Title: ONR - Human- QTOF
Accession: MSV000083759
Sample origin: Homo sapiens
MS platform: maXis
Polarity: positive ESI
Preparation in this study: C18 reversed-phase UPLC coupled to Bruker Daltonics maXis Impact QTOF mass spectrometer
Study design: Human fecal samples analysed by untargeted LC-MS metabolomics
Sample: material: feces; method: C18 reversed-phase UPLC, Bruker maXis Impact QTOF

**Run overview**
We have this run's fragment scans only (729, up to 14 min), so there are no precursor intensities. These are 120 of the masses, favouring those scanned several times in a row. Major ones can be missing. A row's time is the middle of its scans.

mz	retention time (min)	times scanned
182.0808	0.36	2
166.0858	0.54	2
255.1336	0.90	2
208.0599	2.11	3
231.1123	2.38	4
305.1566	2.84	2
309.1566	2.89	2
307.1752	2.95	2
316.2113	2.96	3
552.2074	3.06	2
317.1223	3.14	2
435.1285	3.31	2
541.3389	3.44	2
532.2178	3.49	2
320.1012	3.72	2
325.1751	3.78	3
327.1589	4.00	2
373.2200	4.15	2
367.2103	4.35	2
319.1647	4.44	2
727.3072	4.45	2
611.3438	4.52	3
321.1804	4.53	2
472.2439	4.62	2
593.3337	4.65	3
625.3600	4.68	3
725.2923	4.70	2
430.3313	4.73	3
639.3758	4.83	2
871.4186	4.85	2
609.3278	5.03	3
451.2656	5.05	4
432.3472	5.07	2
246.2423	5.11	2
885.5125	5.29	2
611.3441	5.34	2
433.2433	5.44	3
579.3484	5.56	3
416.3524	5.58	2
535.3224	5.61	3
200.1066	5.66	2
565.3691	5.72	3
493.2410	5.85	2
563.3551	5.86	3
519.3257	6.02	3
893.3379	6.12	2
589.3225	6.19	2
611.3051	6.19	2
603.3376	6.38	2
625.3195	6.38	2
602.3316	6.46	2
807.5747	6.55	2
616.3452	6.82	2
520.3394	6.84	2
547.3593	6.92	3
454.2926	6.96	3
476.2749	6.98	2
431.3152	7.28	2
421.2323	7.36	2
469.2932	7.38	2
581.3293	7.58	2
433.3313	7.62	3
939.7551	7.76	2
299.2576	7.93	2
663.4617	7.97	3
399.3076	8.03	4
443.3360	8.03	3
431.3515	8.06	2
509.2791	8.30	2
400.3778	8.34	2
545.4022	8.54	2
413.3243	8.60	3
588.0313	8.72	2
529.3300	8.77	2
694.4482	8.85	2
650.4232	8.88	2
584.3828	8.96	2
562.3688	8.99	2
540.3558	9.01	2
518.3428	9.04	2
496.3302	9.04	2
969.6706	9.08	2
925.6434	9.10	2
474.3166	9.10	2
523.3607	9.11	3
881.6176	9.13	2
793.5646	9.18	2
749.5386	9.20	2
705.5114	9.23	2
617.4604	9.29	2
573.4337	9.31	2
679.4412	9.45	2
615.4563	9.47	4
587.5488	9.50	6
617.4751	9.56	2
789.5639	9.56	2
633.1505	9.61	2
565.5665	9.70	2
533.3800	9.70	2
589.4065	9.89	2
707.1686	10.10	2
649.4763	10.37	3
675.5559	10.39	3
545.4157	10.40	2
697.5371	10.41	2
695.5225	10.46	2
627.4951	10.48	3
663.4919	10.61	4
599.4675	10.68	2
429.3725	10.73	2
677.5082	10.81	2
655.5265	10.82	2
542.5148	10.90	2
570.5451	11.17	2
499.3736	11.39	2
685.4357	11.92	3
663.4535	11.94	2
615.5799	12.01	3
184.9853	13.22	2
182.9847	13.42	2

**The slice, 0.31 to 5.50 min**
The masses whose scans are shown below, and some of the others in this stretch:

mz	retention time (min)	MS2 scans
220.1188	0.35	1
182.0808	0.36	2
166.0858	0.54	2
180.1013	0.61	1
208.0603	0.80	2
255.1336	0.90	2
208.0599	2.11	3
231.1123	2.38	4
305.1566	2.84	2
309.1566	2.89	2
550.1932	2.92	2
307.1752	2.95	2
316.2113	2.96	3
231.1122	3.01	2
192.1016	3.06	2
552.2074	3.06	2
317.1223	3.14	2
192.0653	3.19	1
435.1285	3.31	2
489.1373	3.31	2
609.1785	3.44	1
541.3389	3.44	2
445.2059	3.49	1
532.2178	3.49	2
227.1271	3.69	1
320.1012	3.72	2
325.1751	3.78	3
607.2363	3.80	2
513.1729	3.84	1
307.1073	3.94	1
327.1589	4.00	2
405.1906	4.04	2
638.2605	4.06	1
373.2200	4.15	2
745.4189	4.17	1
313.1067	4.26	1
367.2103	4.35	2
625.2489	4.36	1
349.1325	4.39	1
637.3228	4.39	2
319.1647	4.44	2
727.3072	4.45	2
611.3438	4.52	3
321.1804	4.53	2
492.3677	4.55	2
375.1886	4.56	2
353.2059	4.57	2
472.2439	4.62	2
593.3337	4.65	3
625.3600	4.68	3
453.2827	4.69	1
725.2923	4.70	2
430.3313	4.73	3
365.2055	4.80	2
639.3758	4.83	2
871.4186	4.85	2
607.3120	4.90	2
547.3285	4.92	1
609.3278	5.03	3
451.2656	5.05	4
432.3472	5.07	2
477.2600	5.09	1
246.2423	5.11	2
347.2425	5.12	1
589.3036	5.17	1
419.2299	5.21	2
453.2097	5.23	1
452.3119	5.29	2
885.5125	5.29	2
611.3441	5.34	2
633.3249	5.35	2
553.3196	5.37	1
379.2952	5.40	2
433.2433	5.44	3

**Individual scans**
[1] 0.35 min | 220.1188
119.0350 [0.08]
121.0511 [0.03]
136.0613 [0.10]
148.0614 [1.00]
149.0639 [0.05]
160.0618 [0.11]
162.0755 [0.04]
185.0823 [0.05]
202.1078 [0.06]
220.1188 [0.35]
Ion formula C10H14N5O+; adduct and structure open. (p = 1.00). Likely class: Imidazopyrimidines.
Fragment ions:
- 119.0350 C5H3N4+
- 136.0613 C5H6N5+
- 148.0614 C6H6N5+
- 160.0618 C7H6N5+
- 185.0823 C10H9N4+
- 202.1078 C10H12N5+
- 220.1188 C10H14N5O+ precursor

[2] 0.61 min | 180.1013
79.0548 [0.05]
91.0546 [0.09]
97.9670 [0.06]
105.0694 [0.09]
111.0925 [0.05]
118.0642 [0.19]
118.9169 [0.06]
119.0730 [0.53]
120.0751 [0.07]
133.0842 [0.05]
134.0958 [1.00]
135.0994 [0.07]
C10H14NO2+; most likely C10H13NO2 as [M+H]+. No structure assigned. (p = 0.99).
Candidates for C10H13NO2 [M+H]+, with the chance of each:
- N-Methylphenylalanine, CNC(Cc1ccccc1)C(=O)O 0.46
- none of these 0.54
Fragment ions:
- 79.0548 C6H7+
- 91.0546 C7H7+
- 105.0694 C8H9+
- 118.0642 C8H8N+
- 119.0730 C8H9N+•
- 134.0958 C9H12N+

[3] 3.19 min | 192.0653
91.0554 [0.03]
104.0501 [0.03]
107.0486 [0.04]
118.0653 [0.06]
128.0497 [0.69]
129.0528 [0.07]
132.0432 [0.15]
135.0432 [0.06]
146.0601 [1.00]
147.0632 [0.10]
[M+H]+ of (2-oxo-2,3-dihydro-1H-indol-3-yl)acetic acid (C10H9NO3); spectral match. O=C(O)CC1C(O)=Nc2ccccc21 Could also be 2-oxo-1,2,3,4-tetrahydroquinoline-4-carboxylic acid (O=C1CC(C(=O)O)c2ccccc2N1). (Organoheterocyclic compounds > Indoles and derivatives).
Fragment ions:
- 104.0501 C7H6N+
- 118.0653 C8H8N+
- 128.0497 C9H6N+
- 132.0432 C8H6NO+
- 146.0601 C9H8NO+

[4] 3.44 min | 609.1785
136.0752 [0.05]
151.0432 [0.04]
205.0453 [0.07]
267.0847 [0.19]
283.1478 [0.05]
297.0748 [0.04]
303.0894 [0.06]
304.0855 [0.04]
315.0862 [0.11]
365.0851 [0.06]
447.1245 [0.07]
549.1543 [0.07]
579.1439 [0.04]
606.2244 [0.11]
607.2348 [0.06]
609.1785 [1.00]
C26H34NaO15+; most likely C26H34O15 as [M+Na]+. No structure assigned. (p = 0.90).
Fragment ions:
- 283.1478 C22H19+
- 297.0748 C17H13O5+
- 315.0862 C17H15O6+
- 447.1245 C20H24NaO10+
- 549.1543 C24H30NaO13+
- 609.1785 C26H34NaO15+ precursor

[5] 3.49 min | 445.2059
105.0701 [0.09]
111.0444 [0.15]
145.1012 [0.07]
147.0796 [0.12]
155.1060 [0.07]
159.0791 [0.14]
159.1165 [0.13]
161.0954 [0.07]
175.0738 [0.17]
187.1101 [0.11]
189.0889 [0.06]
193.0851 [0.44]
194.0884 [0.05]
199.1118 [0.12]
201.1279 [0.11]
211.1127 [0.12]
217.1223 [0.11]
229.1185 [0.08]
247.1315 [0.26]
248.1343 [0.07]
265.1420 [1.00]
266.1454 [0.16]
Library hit: C1(O)C(OC2CC3(C)COC(C)(C2)C3(O)C=CC(C)=CC(=O)O)OC(CO)C(O)C1O; C21H32O10; [M+H]+. Stereochemistry is not determined. Class: Prenol lipids.
Fragment ions:
- 105.0701 C8H9+
- 111.0444 C6H7O2+
- 145.1012 C11H13+
- 147.0796 C10H11O+
- 159.1165 C12H15+
- 161.0954 C11H13O+
- 193.0851 C11H13O3+
- 199.1118 C14H15O+
- 201.1279 C14H17O+
- 217.1223 C14H17O2+
- 247.1315 C15H19O3+
- 265.1420 C15H21O4+

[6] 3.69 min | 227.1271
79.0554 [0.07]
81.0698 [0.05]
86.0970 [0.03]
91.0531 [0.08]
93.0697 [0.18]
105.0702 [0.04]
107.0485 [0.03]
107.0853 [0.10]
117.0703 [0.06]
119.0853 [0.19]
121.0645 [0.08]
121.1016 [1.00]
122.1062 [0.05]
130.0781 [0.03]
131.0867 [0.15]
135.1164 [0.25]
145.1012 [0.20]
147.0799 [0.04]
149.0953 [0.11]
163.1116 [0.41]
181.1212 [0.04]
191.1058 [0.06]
C12H19O4+; most likely C12H18O4 as [M+H]+. No structure assigned. (p = 0.94).
Candidates for C12H18O4 [M+H]+, with the chance of each:
- 12-hydroxyjasmonic acid, O=C(O)CC1CCC(=O)C1CC=CCCO 0.16
- 5-[4-(5-oxooxolan-2-yl)butyl]oxolan-2-one, O=C1CCC(CCCCC2CCC(=O)O2)O1 0.10
- 3-(2-oxo-1-oxaspiro[4.5]decan-4-yl)propanoic acid, O=C(O)CCC1CC(=O)OC12CCCCC2 0.03
- none of these 0.71
Fragment ions:
- 81.0698 C6H9+
- 93.0697 C7H9+
- 105.0702 C8H9+
- 107.0853 C8H11+
- 117.0703 C9H9+
- 119.0853 C9H11+
- 121.0645 C8H9O+
- 121.1016 C9H13+
- 135.1164 C10H15+
- 145.1012 C11H13+
- 149.0953 C10H13O+
- 163.1116 C11H15O+
- 181.1212 C11H17O2+
- 191.1058 C12H15O2+

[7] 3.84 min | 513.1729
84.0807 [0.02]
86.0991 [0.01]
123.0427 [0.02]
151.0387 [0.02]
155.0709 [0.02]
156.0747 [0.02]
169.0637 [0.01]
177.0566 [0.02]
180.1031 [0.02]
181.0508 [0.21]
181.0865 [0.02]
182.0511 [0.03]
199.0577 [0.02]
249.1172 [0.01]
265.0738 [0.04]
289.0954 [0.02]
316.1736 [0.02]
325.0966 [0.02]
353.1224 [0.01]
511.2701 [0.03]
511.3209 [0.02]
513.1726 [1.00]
Low-mass fragments fit 155.0709 C8H11O3+, 84.0807 C5H10N+. No confident formula. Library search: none.

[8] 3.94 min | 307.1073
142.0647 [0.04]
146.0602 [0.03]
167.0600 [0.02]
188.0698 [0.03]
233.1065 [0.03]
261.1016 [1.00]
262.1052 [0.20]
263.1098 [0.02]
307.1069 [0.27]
C18H15N2O3+; most likely C18H14N2O3 as [M+H]+. No structure assigned. (p = 0.93).
Fragment ions:
- 261.1016 C17H13N2O+
- 307.1069 C18H15N2O3+ precursor

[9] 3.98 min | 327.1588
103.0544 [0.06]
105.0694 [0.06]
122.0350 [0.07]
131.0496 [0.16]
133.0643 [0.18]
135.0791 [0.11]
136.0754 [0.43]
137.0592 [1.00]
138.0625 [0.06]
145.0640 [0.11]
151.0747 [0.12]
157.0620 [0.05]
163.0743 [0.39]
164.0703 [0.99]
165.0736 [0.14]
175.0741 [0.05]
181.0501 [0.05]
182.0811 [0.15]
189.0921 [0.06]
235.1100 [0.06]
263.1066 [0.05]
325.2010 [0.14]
Ion formula C20H23O4+; adduct and structure open. (p = 0.99).
Candidates, with the chance of each:
- Secoisolariciresinol, COc1cc(CC(CO)C(CO)Cc2ccc(O)c(OC)c2)ccc1O as [M+H-2H2O]+ 0.18
- CC=Cc1cc(OC)c2c(c1)C(C)C(c1ccc(O)c(OC)c1)O2 as [M+H]+ 0.05
- none of these 0.77
Fragment ions:
- 103.0544 C8H7+
- 105.0694 C8H9+
- 131.0496 C9H7O+
- 133.0643 C9H9O+
- 137.0592 C8H9O2+
- 145.0640 C10H9O+
- 151.0747 C9H11O2+
- 163.0743 C10H11O2+
- 181.0501 C9H9O4+
- 263.1066 C18H15O2+

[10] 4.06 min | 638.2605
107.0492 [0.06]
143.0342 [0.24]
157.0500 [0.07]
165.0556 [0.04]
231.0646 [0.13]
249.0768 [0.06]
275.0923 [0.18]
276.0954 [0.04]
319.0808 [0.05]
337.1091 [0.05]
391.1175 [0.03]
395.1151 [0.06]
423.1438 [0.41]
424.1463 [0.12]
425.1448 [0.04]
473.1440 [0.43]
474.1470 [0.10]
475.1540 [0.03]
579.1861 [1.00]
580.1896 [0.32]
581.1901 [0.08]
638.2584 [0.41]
Losses from the precursor: C3H9N to 579.1861. Low-mass fragments fit 107.0492 C7H7O+. No confident formula. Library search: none.

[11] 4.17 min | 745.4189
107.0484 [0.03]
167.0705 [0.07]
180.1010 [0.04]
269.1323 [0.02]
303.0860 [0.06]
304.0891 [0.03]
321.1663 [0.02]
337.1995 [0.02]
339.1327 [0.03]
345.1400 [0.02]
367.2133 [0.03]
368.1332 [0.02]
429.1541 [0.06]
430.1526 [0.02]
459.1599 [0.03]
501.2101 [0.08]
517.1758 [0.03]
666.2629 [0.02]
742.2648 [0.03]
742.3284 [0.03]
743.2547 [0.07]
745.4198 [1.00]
Best ion formula, uncertain: C32H66NaO17+. This ion alone may not settle the call.

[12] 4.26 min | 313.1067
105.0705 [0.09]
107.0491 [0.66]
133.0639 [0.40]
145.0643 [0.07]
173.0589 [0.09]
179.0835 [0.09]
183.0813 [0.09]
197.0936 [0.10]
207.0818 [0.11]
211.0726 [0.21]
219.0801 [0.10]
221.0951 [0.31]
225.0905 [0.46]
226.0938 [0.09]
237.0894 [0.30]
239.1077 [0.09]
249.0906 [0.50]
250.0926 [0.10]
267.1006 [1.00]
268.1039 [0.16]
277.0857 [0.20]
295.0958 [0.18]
C18H17O5+; most likely C18H16O5 as [M+H]+. No structure assigned. (p = 0.86).
Fragment ions:
- 105.0705 C8H9+
- 107.0491 C7H7O+
- 133.0639 C9H9O+
- 145.0643 C10H9O+
- 173.0589 C11H9O2+
- 219.0801 C16H11O+
- 221.0951 C16H13O+
- 225.0905 C15H13O2+
- 237.0894 C16H13O2+
- 249.0906 C17H13O2+
- 267.1006 C17H15O3+
- 277.0857 C18H13O3+
- 295.0958 C18H15O4+

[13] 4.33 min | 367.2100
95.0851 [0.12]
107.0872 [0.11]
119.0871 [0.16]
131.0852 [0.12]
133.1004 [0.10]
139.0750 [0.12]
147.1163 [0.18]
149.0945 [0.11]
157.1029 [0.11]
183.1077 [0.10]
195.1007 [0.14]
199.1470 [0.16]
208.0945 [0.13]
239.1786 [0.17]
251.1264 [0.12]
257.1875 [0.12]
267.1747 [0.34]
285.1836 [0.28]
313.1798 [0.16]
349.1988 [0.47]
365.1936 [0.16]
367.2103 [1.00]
Ion formula C20H31O6+; adduct and structure open. (p = 1.00).
Fragment ions:
- 95.0851 C7H11+
- 131.0852 C10H11+
- 133.1004 C10H13+
- 139.0750 C8H11O2+
- 147.1163 C11H15+
- 195.1007 C11H15O3+
- 199.1470 C15H19+
- 239.1786 C18H23+
- 251.1264 C14H19O4+
- 267.1747 C19H23O+
- 285.1836 C19H25O2+
- 313.1798 C20H25O3+
- 349.1988 C20H29O5+
- 367.2103 C20H31O6+ precursor

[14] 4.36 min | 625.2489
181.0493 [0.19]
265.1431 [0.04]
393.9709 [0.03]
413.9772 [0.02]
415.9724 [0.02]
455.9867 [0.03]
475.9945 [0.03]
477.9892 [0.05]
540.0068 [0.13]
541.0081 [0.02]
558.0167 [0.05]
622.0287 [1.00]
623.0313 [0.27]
Best ion formula, uncertain: C30H41O14+. Some main peaks are unassigned, so the spectrum may be mixed.

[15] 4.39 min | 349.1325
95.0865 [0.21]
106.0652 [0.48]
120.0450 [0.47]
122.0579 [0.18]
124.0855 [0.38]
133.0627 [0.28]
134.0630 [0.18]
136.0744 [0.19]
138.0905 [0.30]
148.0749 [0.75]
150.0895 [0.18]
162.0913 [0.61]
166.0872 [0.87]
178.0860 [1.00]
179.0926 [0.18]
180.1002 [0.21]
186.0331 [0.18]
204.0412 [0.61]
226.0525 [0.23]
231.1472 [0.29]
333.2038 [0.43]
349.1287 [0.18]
C16H21N4O3S+; most likely C16H20N4O3S as [M+H]+. No structure assigned. (p = 0.93). Likely class: Benzene and substituted derivatives. This scan alone may not settle the call.
Fragment ions:
- 106.0652 C7H8N+
- 120.0450 C7H6NO+
- 122.0579 C5H6N4+•
- 133.0627 C7H7N3+•
- 134.0630 C5H12NOS+
- 136.0744 C6H8N4+•
- 138.0905 C8H12NO+
- 148.0749 C9H10NO+
- 150.0895 C7H10N4+•
- 162.0913 C10H12NO+
- 178.0860 C10H12NO2+
- 179.0926 C8H11N4O+
- 180.1002 C8H12N4O+•
- 226.0525 C10H12NO3S+
- 349.1287 C16H21N4O3S+ precursor

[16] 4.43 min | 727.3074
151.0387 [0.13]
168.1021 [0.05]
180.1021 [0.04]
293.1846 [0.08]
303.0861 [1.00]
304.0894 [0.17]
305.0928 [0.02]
Formula candidates: C37H47N2O13+, score 0.09. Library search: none.

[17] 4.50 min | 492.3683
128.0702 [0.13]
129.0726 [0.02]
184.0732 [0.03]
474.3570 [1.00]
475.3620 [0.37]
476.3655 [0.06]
C29H50NO5+; most likely C29H49NO5 as [M+H]+. No structure assigned. (p = 0.91). Likely class: Steroids and steroid derivatives.
Fragment ions:
- 128.0702 C6H10NO2+
- 474.3570 C29H48NO4+

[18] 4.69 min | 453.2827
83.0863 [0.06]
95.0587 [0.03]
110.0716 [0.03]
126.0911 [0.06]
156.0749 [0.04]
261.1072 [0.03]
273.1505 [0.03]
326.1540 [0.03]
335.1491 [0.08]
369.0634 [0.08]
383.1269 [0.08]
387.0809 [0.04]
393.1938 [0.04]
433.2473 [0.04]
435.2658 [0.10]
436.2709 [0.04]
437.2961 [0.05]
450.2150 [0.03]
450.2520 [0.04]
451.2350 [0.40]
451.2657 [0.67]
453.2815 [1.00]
Low-mass fragments fit 126.0911 C7H12NO+, 83.0863 C6H11+. No confident formula. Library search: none.

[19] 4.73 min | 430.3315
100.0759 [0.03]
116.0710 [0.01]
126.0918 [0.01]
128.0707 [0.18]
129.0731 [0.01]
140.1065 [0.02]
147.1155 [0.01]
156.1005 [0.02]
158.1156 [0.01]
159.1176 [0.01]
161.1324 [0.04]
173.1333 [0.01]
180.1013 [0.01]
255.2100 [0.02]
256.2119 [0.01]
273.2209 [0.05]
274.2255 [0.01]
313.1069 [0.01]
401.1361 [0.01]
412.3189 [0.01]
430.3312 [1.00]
Ion formula C27H44NO3+; adduct and structure open. (p = 1.00). Likely class: Steroids and steroid derivatives.
Fragment ions:
- 100.0759 C5H10NO+
- 128.0707 C6H10NO2+
- 140.1065 C8H14NO+
- 161.1324 C12H17+
- 255.2100 C19H27+
- 273.2209 C19H29O+
- 412.3189 C27H42NO2+
- 430.3312 C27H44NO3+ precursor

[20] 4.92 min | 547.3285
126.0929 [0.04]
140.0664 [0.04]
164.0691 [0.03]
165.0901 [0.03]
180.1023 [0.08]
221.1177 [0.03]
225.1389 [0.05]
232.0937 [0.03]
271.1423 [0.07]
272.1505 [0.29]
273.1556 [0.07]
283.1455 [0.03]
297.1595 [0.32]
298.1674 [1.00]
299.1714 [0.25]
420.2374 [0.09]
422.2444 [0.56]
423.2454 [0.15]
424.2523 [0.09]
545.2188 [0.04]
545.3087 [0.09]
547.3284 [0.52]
Best ion formula, uncertain: C32H43N4O4+. This scan alone may not settle the call. (p = 0.67).
Fragment ions:
- 180.1023 C10H14NO2+
- 225.1389 C15H17N2+
- 271.1423 C16H19N2O2+
- 272.1505 C16H20N2O2+•
- 297.1595 C18H21N2O2+
- 298.1674 C18H22N2O2+•
- 422.2444 C25H32N3O3+
- 547.3284 C32H43N4O4+ precursor

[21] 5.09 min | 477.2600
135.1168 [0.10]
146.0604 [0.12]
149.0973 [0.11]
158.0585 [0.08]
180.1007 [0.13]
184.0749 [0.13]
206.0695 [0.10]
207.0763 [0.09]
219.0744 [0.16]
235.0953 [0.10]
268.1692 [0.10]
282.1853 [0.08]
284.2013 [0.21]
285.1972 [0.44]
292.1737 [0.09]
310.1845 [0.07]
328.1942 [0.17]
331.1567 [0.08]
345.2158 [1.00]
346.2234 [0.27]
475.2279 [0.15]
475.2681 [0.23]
Low-mass fragments fit 135.1168 C10H15+. No confident formula. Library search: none.

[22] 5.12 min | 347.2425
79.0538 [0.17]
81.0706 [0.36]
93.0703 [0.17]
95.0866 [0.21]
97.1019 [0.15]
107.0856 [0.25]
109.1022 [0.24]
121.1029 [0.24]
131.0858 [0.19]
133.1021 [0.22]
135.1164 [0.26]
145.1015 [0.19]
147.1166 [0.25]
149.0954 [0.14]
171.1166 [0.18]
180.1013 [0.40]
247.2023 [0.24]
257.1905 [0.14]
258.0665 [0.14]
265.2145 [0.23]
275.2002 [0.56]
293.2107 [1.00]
C18H35O6+; most likely C18H34O6 as [M+H]+. No structure assigned. (p = 0.96). Likely class: Fatty Acyls.
Fragment ions:
- 79.0538 C6H7+
- 81.0706 C6H9+
- 93.0703 C7H9+
- 97.1019 C7H13+
- 107.0856 C8H11+
- 131.0858 C10H11+
- 135.1164 C10H15+
- 145.1015 C11H13+
- 147.1166 C11H15+
- 149.0954 C10H13O+
- 171.1166 C13H15+
- 257.1905 C18H25O+
- 265.2145 C17H29O2+
- 275.2002 C18H27O2+
- 293.2107 C18H29O3+

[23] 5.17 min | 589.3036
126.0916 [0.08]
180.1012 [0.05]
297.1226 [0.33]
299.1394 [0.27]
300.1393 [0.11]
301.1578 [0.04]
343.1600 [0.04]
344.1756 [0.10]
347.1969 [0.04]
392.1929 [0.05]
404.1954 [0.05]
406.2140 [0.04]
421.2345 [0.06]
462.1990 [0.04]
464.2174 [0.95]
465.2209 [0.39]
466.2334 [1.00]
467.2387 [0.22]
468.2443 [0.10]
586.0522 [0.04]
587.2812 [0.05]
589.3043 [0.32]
C33H41N4O6+; most likely C33H40N4O6 as [M+H]+. No structure assigned. (p = 0.94). Likely class: Tetrapyrroles and derivatives.
Candidates for C33H40N4O6 [M+H]+, with the chance of each:
- CC=C1C(=CC2=NC(=Cc3[nH]c(CC4NC(=O)C(CC)=C4C)c(C)c3CCC(=O)O)C(CCC(=O)O)=C2C)NC(=O)C1C (in silico) 0.12
- none of these 0.88
Fragment ions:
- 126.0916 C7H12NO+
- 180.1012 C10H14NO2+
- 297.1226 C17H17N2O3+
- 299.1394 C17H19N2O3+
- 300.1393 C21H18NO+
- 301.1578 C22H21O+
- 343.1600 C14H23N4O6+
- 344.1756 C22H22N3O+
- 347.1969 C19H27N2O4+
- 404.1954 C24H26N3O3+
- 464.2174 C26H30N3O5+
- 466.2334 C26H32N3O5+
- 589.3043 C33H41N4O6+ precursor

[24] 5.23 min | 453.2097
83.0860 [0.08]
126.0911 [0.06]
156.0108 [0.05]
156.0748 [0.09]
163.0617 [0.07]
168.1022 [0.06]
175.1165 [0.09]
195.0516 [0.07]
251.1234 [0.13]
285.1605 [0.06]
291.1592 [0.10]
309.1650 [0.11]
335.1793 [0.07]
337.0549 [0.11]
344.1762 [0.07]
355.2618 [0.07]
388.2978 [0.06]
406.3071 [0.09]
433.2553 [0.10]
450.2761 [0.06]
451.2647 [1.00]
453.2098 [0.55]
Low-mass fragments fit 168.1022 C9H14NO2+, 83.0860 C6H11+. No confident formula. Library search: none.

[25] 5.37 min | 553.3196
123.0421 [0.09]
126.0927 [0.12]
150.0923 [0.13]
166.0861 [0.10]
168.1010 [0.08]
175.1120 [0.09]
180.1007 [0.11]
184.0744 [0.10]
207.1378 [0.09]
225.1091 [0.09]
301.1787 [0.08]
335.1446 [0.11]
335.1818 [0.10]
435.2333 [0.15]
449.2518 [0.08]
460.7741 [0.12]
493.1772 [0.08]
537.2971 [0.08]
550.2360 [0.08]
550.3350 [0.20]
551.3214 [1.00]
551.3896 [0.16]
No confident formula. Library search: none.

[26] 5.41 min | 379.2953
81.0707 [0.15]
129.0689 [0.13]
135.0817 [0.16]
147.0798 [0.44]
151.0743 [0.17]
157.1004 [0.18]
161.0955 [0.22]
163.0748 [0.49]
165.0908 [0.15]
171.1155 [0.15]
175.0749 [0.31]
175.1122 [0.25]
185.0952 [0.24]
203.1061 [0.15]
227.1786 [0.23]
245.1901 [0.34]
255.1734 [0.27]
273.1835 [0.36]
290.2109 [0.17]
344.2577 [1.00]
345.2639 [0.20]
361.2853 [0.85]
Best ion formula, uncertain: C22H39N2O3+. (p = 0.54).
Fragment ions:
- 81.0707 C6H9+
- 129.0689 C10H9+
- 147.0798 C10H11O+
- 151.0743 C9H11O2+
- 157.1004 C12H13+
- 161.0955 C11H13O+
- 163.0748 C10H11O2+
- 165.0908 C10H13O2+
- 175.0749 C11H11O2+
- 175.1122 C12H15O+
- 185.0952 C13H13O+
- 203.1061 C13H15O2+
- 245.1901 C17H25O+
- 290.2109 C18H28NO2+
- 344.2577 C22H34NO2+
- 361.2853 C22H37N2O2+

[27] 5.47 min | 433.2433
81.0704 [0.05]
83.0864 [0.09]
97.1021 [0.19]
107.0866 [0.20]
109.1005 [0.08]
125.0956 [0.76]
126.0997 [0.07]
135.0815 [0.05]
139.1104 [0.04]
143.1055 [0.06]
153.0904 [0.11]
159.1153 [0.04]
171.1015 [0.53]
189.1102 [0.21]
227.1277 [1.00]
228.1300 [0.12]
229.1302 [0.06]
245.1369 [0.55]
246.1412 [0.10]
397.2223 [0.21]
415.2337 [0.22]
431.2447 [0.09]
Best ion formula, uncertain: C21H37O9+.
Fragment ions:
- 81.0704 C6H9+
- 109.1005 C8H13+
- 125.0956 C8H13O+
- 143.1055 C8H15O2+
- 153.0904 C9H13O2+
- 171.1015 C9H15O3+
- 227.1277 C12H19O4+
- 245.1369 C12H21O5+
- 397.2223 C21H33O7+
- 415.2337 C21H35O8+

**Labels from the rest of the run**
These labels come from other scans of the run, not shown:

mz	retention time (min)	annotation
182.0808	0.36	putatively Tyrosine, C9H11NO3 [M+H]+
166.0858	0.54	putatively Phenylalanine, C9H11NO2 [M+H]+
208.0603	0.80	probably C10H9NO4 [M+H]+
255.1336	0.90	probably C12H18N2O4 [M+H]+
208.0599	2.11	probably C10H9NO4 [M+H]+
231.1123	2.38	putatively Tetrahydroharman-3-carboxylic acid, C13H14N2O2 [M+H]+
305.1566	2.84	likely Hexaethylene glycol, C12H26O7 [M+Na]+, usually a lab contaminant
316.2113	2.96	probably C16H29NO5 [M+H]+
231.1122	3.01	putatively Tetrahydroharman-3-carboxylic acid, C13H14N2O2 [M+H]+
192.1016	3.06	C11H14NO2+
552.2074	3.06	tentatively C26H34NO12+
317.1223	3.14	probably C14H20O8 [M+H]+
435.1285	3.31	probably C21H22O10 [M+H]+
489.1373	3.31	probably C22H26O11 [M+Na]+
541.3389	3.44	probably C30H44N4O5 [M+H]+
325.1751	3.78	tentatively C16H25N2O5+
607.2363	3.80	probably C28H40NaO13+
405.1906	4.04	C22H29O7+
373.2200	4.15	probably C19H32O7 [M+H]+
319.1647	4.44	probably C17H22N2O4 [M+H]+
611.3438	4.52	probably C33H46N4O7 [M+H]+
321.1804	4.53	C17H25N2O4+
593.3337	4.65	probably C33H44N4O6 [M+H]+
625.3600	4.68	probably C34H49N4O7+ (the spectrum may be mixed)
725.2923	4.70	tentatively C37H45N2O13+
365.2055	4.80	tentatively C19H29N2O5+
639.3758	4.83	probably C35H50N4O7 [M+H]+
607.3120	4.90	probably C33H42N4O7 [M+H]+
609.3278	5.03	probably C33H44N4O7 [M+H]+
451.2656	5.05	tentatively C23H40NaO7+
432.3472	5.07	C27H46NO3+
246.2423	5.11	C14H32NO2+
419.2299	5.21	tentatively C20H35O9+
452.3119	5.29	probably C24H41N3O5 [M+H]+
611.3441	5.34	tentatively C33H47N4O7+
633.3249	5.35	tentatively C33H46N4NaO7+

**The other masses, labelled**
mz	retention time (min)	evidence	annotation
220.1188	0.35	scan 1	C10H14N5O+
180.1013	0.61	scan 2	probably C10H13NO2 [M+H]+
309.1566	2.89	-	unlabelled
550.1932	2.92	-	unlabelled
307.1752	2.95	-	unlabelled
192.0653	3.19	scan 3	putatively (2-oxo-2,3-dihydro-1H-indol-3-yl)acetic acid or an isomer, C10H9NO3 [M+H]+
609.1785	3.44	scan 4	probably C26H34O15 [M+Na]+
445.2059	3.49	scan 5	putatively CC(C=CC1(O)C2(C)COC1(C)CC(OC1OC(CO)C(O)C(O)C1O)C2)=CC(=O)O or an isomer, C21H32O10 [M+H]+
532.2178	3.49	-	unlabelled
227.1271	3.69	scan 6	probably C12H18O4 [M+H]+
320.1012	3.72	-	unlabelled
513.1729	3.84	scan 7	unlabelled
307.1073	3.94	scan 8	probably C18H14N2O3 [M+H]+
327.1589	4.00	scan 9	C20H23O4+
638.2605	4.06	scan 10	unlabelled
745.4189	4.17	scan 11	tentatively C32H66NaO17+
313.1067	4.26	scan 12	probably C18H16O5 [M+H]+
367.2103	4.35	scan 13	C20H31O6+
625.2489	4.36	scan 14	tentatively C30H41O14+ (the spectrum may be mixed)
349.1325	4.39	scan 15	probably C16H20N4O3S [M+H]+
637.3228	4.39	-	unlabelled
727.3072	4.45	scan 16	unlabelled
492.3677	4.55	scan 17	probably C29H49NO5 [M+H]+
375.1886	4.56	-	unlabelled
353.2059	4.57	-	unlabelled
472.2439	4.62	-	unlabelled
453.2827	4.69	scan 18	unlabelled
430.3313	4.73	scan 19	C27H44NO3+
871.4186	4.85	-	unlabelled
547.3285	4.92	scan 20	tentatively C32H43N4O4+
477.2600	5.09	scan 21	unlabelled
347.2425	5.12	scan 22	probably C18H34O6 [M+H]+
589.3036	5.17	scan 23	probably C33H40N4O6 [M+H]+
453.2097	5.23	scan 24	unlabelled
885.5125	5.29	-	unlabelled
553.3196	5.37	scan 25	unlabelled
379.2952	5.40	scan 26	tentatively C22H39N2O3+
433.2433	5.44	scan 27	tentatively C21H37O9+